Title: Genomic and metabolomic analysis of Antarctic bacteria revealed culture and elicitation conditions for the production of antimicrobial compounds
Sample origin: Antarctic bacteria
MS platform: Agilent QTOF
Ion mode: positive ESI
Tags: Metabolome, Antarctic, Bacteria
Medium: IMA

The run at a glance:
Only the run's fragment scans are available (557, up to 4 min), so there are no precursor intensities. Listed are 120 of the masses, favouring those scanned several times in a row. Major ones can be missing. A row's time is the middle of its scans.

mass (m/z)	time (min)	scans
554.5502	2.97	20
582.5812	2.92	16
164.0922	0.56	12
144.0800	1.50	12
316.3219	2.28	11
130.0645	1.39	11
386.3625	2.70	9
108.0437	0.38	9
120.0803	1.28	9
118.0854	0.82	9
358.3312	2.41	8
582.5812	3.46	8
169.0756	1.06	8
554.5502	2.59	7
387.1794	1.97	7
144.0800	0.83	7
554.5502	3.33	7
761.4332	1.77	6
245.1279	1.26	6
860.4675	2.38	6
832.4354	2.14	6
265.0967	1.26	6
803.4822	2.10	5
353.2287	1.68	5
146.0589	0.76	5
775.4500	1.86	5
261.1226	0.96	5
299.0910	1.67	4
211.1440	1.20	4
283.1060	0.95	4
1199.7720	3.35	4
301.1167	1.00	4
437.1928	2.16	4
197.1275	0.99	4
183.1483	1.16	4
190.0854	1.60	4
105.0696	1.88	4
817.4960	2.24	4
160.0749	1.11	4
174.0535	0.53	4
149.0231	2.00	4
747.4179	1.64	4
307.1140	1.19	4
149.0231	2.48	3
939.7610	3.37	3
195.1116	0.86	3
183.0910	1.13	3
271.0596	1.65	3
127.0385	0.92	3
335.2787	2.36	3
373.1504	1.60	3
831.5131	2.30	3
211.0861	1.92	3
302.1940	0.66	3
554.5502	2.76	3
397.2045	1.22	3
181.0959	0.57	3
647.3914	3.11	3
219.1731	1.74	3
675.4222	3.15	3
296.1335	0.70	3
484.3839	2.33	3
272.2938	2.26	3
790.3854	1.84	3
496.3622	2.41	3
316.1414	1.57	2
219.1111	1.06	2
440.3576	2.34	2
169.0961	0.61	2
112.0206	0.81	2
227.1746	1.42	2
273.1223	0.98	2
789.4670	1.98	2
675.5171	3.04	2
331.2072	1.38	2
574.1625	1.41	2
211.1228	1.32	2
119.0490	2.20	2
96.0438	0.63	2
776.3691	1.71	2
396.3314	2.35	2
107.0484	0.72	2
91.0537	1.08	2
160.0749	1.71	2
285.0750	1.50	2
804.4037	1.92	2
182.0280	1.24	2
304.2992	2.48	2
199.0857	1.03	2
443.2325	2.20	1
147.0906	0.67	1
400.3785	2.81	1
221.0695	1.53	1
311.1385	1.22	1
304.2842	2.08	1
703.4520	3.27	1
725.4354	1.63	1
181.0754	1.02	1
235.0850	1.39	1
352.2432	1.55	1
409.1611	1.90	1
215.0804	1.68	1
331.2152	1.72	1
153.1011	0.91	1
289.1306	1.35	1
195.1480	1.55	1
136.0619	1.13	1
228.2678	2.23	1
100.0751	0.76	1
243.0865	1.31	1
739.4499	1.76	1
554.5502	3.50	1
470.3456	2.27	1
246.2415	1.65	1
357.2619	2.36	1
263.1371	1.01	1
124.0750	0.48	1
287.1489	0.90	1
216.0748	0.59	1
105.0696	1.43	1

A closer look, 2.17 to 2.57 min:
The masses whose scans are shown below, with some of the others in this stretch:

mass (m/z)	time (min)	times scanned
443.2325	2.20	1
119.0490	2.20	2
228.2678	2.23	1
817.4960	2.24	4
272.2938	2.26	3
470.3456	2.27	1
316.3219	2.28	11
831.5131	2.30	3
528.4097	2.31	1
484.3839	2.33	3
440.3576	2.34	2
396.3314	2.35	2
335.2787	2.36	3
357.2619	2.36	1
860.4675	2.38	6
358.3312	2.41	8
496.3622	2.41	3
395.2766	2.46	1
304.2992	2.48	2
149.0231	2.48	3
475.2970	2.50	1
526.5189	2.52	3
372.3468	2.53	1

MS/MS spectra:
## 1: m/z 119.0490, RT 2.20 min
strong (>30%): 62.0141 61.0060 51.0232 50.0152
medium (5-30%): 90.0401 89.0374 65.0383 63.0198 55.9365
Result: Composition C8H7O+; not identified further. (p = 1.00).
Peaks: 51.0232 C4H3+ loss of C4H4O; 65.0383 C5H5+ loss of C3H2O; 89.0374 C7H5+ loss of CH2O

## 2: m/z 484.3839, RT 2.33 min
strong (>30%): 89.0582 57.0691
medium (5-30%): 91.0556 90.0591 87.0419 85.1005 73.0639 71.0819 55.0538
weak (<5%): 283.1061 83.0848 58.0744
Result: C24H54NO8+; most likely C24H50O8 as [M+NH4]+. No structure assigned. (p = 0.91). Class: Organooxygen compounds.
Peaks: 55.0538 C4H7+; 57.0691 C4H9+; 73.0639 C4H9O+; 85.1005 C6H13+; 89.0582 C4H9O2+; 91.0556 C7H7+
Structure candidates for C24H50O8 [M+NH4]+, most likely first: CCCCCCCCCCOCCOCCOCCOCCOCCOCCOCCO (50%); CC(C)CCCCCCCOCCOCCOCCOCCOCCOCCOCCO (5%); CCCCCCCCOCCOCCOCCOCCOCCOCCOCCOCC (4%); something else (41%)

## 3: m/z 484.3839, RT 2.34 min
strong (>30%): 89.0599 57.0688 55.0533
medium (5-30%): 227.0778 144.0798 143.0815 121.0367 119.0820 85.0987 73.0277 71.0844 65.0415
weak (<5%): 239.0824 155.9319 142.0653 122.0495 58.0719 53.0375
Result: C24H54NO8+; most likely C24H50O8 as [M+NH4]+. No structure assigned. (p = 0.88). Class: Organooxygen compounds.
Peaks: 53.0375 C4H5+; 55.0533 C4H7+; 57.0688 C4H9+; 71.0844 C5H11+; 73.0277 C3H5O2+; 89.0599 C4H9O2+
Structure candidates for C24H50O8 [M+NH4]+, most likely first: CCCCCCCCCCOCCOCCOCCOCCOCCOCCOCCO (50%); CC(C)CCCCCCCOCCOCCOCCOCCOCCOCCOCCO (5%); CCCCCCCCOCCOCCOCCOCCOCCOCCOCCOCC (4%); something else (41%)

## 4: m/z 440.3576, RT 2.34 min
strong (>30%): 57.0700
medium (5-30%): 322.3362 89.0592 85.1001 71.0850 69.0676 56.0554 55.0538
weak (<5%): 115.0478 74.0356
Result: C22H50NO7+; most likely C22H46O7 as [M+NH4]+. No structure assigned. (p = 0.83). Class: Organooxygen compounds.
Peaks: 55.0538 C4H7+; 57.0700 C4H9+; 71.0850 C5H11+; 85.1001 C6H13+; 89.0592 C4H9O2+
Structure candidates for C22H46O7 [M+NH4]+, most likely first: CCCCCCCCCCOCCOCCOCCOCCOCCOCCO (50%); something else (50%)

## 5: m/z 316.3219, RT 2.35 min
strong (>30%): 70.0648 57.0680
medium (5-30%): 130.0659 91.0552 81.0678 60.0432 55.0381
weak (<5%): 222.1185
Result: Composition C19H42NO2+; not identified further. This scan alone may not settle the call. Some main peaks are unassigned, so the spectrum may be mixed.

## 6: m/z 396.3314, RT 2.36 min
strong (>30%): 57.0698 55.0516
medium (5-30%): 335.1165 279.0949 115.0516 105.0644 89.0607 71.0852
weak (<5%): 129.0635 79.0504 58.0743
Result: C20H46NO6+; most likely C20H42O6 as [M+NH4]+. No structure assigned. (p = 0.72). Class: Organooxygen compounds. This scan alone may not settle the call.
Peaks: 57.0698 C4H9+; 71.0852 C5H11+; 89.0607 C4H9O2+
Structure candidates for C20H42O6 [M+NH4]+, most likely first: 2-[2-[2-[2-(2-decoxyethoxy)ethoxy]ethoxy]ethoxy]ethanol, CCCCCCCCCCOCCOCCOCCOCCOCCO (27%); CCCCCCC(C)CCOCCOCCOCCOCCOCCO (4%); something else (69%)

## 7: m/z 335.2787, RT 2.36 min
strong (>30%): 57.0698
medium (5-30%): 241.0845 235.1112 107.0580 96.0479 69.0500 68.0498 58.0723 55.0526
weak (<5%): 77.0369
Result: C18H39O5+; most likely C18H38O5 as [M+H]+. No structure assigned. (p = 0.92). Class: Organooxygen compounds. This scan alone may not settle the call.
Peaks: 55.0526 C4H7+; 57.0698 C4H9+
Structure candidates for C18H38O5 [M+H]+, most likely first: 2-[2-[2-(2-decoxyethoxy)ethoxy]ethoxy]ethanol, CCCCCCCCCCOCCOCCOCCOCCO (42%); 2-[2-[2-[2-(3-methylnonoxy)ethoxy]ethoxy]ethoxy]ethanol, CCCCCCC(C)CCOCCOCCOCCOCCO (5%); something else (53%)

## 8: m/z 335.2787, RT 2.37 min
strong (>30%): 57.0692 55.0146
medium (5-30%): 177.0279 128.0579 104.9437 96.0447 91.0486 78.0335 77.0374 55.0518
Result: Composition C18H39O5+; not identified further. This scan alone may not settle the call. Some main peaks are unassigned, so the spectrum may be mixed.

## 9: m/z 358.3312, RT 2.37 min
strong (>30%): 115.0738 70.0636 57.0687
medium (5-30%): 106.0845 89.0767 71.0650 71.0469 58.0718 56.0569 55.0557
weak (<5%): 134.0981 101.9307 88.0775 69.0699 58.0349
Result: Tentative composition C21H44NO3+. (p = 0.68).
Peaks: 55.0557 C4H7+; 57.0687 C4H9+; 70.0636 C4H8N+; 106.0845 C4H12NO2+; 115.0738 C6H11O2+

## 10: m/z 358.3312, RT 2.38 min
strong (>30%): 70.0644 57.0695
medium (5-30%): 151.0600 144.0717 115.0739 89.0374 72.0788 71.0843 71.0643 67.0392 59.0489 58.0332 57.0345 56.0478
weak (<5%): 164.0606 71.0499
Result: Tentative composition C21H44NO3+. (p = 0.80).
Peaks: 56.0478 C3H6N+; 57.0345 C3H5O+; 57.0695 C4H9+; 59.0489 C3H7O+; 70.0644 C4H8N+; 71.0499 C4H7O+; 71.0843 C5H11+; 89.0374 C7H5+; 115.0739 C6H11O2+

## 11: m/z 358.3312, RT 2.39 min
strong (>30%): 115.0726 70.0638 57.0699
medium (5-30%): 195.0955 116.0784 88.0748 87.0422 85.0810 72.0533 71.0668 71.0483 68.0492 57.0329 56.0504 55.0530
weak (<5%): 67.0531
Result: C21H44NO3+; most likely C21H43NO3 as [M+H]+. No structure assigned. (p = 0.85).
Peaks: 55.0530 C4H7+; 56.0504 C3H6N+; 57.0329 C3H5O+; 57.0699 C4H9+; 67.0531 C5H7+; 68.0492 C4H6N+; 70.0638 C4H8N+; 71.0483 C4H7O+; 87.0422 C4H7O2+; 88.0748 C4H10NO+

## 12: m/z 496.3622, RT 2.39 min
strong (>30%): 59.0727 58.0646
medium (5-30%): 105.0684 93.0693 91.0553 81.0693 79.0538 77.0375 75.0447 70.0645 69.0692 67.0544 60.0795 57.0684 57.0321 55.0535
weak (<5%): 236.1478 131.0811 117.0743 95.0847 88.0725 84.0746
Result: Ranked ion formulas (unconfirmed): C28H50NO6+ 0.62. Under C28H50NO6+: assigned ions: 105.0684 C8H9+, 95.0847 C7H11+, 93.0693 C7H9+, 91.0553 C7H7+, 81.0693 C6H9+, 79.0538 C6H7+, 77.0375 C6H5+, 75.0447 C3H7O2+, 70.0645 C4H8N+, 69.0692 C5H9+, 67.0544 C5H7+, 60.0795 C3H10N+, 58.0646 C3H8N+, 57.0684 C4H9+, 57.0321 C3H5O+, 55.0535 C4H7+.

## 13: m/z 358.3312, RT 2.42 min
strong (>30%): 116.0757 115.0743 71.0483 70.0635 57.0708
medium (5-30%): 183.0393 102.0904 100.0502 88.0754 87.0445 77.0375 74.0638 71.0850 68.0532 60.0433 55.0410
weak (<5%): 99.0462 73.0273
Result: Tentative composition C21H44NO3+. (p = 0.87).
Peaks: 57.0708 C4H9+; 60.0433 C2H6NO+; 70.0635 C4H8N+; 71.0483 C4H7O+; 71.0850 C5H11+; 73.0273 C3H5O2+; 77.0375 C6H5+; 87.0445 C4H7O2+; 88.0754 C4H10NO+; 102.0904 C5H12NO+; 115.0743 C6H11O2+

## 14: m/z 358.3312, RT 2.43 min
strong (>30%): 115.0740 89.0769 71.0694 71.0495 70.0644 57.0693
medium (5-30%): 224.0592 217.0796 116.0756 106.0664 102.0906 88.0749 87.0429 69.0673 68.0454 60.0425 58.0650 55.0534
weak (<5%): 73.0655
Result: Tentative composition C21H44NO3+. (p = 0.68).
Peaks: 55.0534 C4H7+; 57.0693 C4H9+; 58.0650 C3H8N+; 70.0644 C4H8N+; 71.0495 C4H7O+; 73.0655 C4H9O+; 87.0429 C4H7O2+; 88.0749 C4H10NO+; 102.0906 C5H12NO+; 106.0664 C7H8N+; 115.0740 C6H11O2+

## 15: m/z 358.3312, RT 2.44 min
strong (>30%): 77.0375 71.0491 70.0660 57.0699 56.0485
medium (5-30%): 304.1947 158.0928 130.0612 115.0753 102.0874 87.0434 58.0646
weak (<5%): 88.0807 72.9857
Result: Tentative composition C21H44NO3+. This scan alone may not settle the call. (p = 0.84).
Peaks: 56.0485 C3H6N+; 57.0699 C4H9+; 58.0646 C3H8N+; 70.0660 C4H8N+; 71.0491 C4H7O+; 77.0375 C6H5+; 87.0434 C4H7O2+; 115.0753 C6H11O2+

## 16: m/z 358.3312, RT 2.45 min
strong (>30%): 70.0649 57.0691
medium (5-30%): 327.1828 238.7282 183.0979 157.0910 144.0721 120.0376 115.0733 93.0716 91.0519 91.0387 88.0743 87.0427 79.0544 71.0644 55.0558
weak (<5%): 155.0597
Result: C21H44NO3+; most likely C21H43NO3 as [M+H]+. No structure assigned. (p = 0.70).
Peaks: 57.0691 C4H9+; 70.0649 C4H8N+; 79.0544 C6H7+; 87.0427 C4H7O2+; 88.0743 C4H10NO+; 91.0387 C3H7O3+; 115.0733 C6H11O2+

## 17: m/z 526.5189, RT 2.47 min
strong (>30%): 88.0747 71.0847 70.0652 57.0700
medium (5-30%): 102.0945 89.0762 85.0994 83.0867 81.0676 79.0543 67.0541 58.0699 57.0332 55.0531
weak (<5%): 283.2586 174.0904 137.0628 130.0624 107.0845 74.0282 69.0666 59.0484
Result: Composition C33H68NO3+; not identified further. (p = 0.96).
Peaks: 55.0531 C4H7+; 57.0332 C3H5O+; 57.0700 C4H9+; 59.0484 C3H7O+; 67.0541 C5H7+; 71.0847 C5H11+; 79.0543 C6H7+; 83.0867 C6H11+; 85.0994 C6H13+

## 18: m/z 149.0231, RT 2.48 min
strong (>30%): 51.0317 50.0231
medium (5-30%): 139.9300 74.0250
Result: Tentative composition C8H5O3+. Some main peaks are unassigned, so the spectrum may be mixed.

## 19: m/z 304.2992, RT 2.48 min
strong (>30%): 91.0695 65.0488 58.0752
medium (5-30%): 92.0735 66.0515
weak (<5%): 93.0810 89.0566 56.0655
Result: Composition C21H38N+; not identified further. Some main peaks are unassigned, so the spectrum may be mixed.

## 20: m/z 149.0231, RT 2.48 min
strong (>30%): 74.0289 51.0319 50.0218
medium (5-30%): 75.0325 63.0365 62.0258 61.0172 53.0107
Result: Tentative composition C8H5O3+. Some main peaks are unassigned, so the spectrum may be mixed.

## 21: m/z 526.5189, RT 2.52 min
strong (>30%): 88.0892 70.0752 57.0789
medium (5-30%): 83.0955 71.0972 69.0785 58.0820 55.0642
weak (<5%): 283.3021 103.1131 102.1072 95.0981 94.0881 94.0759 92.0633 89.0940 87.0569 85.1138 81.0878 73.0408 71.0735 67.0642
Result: Composition C33H68NO3+; not identified further. This scan alone may not settle the call. Some main peaks are unassigned, so the spectrum may be mixed.

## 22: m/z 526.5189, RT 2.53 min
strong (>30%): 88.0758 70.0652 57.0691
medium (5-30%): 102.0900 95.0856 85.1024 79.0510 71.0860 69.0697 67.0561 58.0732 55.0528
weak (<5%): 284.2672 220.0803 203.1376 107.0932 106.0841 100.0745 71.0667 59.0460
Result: Composition C33H68NO3+; not identified further. (p = 0.96).
Peaks: 55.0528 C4H7+; 57.0691 C4H9+; 69.0697 C5H9+; 71.0860 C5H11+; 85.1024 C6H13+; 95.0856 C7H11+

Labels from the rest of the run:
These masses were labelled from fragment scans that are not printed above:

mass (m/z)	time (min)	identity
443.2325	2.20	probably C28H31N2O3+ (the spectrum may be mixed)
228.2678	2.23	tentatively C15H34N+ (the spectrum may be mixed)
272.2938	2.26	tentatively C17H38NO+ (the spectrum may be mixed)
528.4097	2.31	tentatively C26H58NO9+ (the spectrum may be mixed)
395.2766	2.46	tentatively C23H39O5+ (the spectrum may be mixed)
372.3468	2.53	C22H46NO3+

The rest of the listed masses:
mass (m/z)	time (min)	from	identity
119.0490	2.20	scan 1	C8H7O+
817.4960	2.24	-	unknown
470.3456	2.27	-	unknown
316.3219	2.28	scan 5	probably C19H42NO2+ (the spectrum may be mixed)
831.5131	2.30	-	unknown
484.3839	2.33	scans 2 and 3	probably C24H50O8 [M+NH4]+
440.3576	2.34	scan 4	probably C22H46O7 [M+NH4]+
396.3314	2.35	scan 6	probably C20H42O6 [M+NH4]+
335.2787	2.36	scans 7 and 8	probably C18H38O5 [M+H]+
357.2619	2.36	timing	probably [M+Na]+ of the molecule that gives 335.2787 (C18H38O5)
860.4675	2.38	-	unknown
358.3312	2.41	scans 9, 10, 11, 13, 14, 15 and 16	probably C21H43NO3 [M+H]+
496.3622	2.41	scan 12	unknown
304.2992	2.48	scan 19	probably C21H38N+ (the spectrum may be mixed)
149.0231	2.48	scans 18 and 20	tentatively C8H5O3+ (the spectrum may be mixed)
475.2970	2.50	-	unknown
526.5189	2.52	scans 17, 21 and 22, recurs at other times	C33H68NO3+ (perhaps background, or a peak's tail)

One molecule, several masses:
- At 2.36 min, 2 masses probably come from one molecule, C18H38O5: 335.2787 [M+H]+ and 357.2619 [M+Na]+.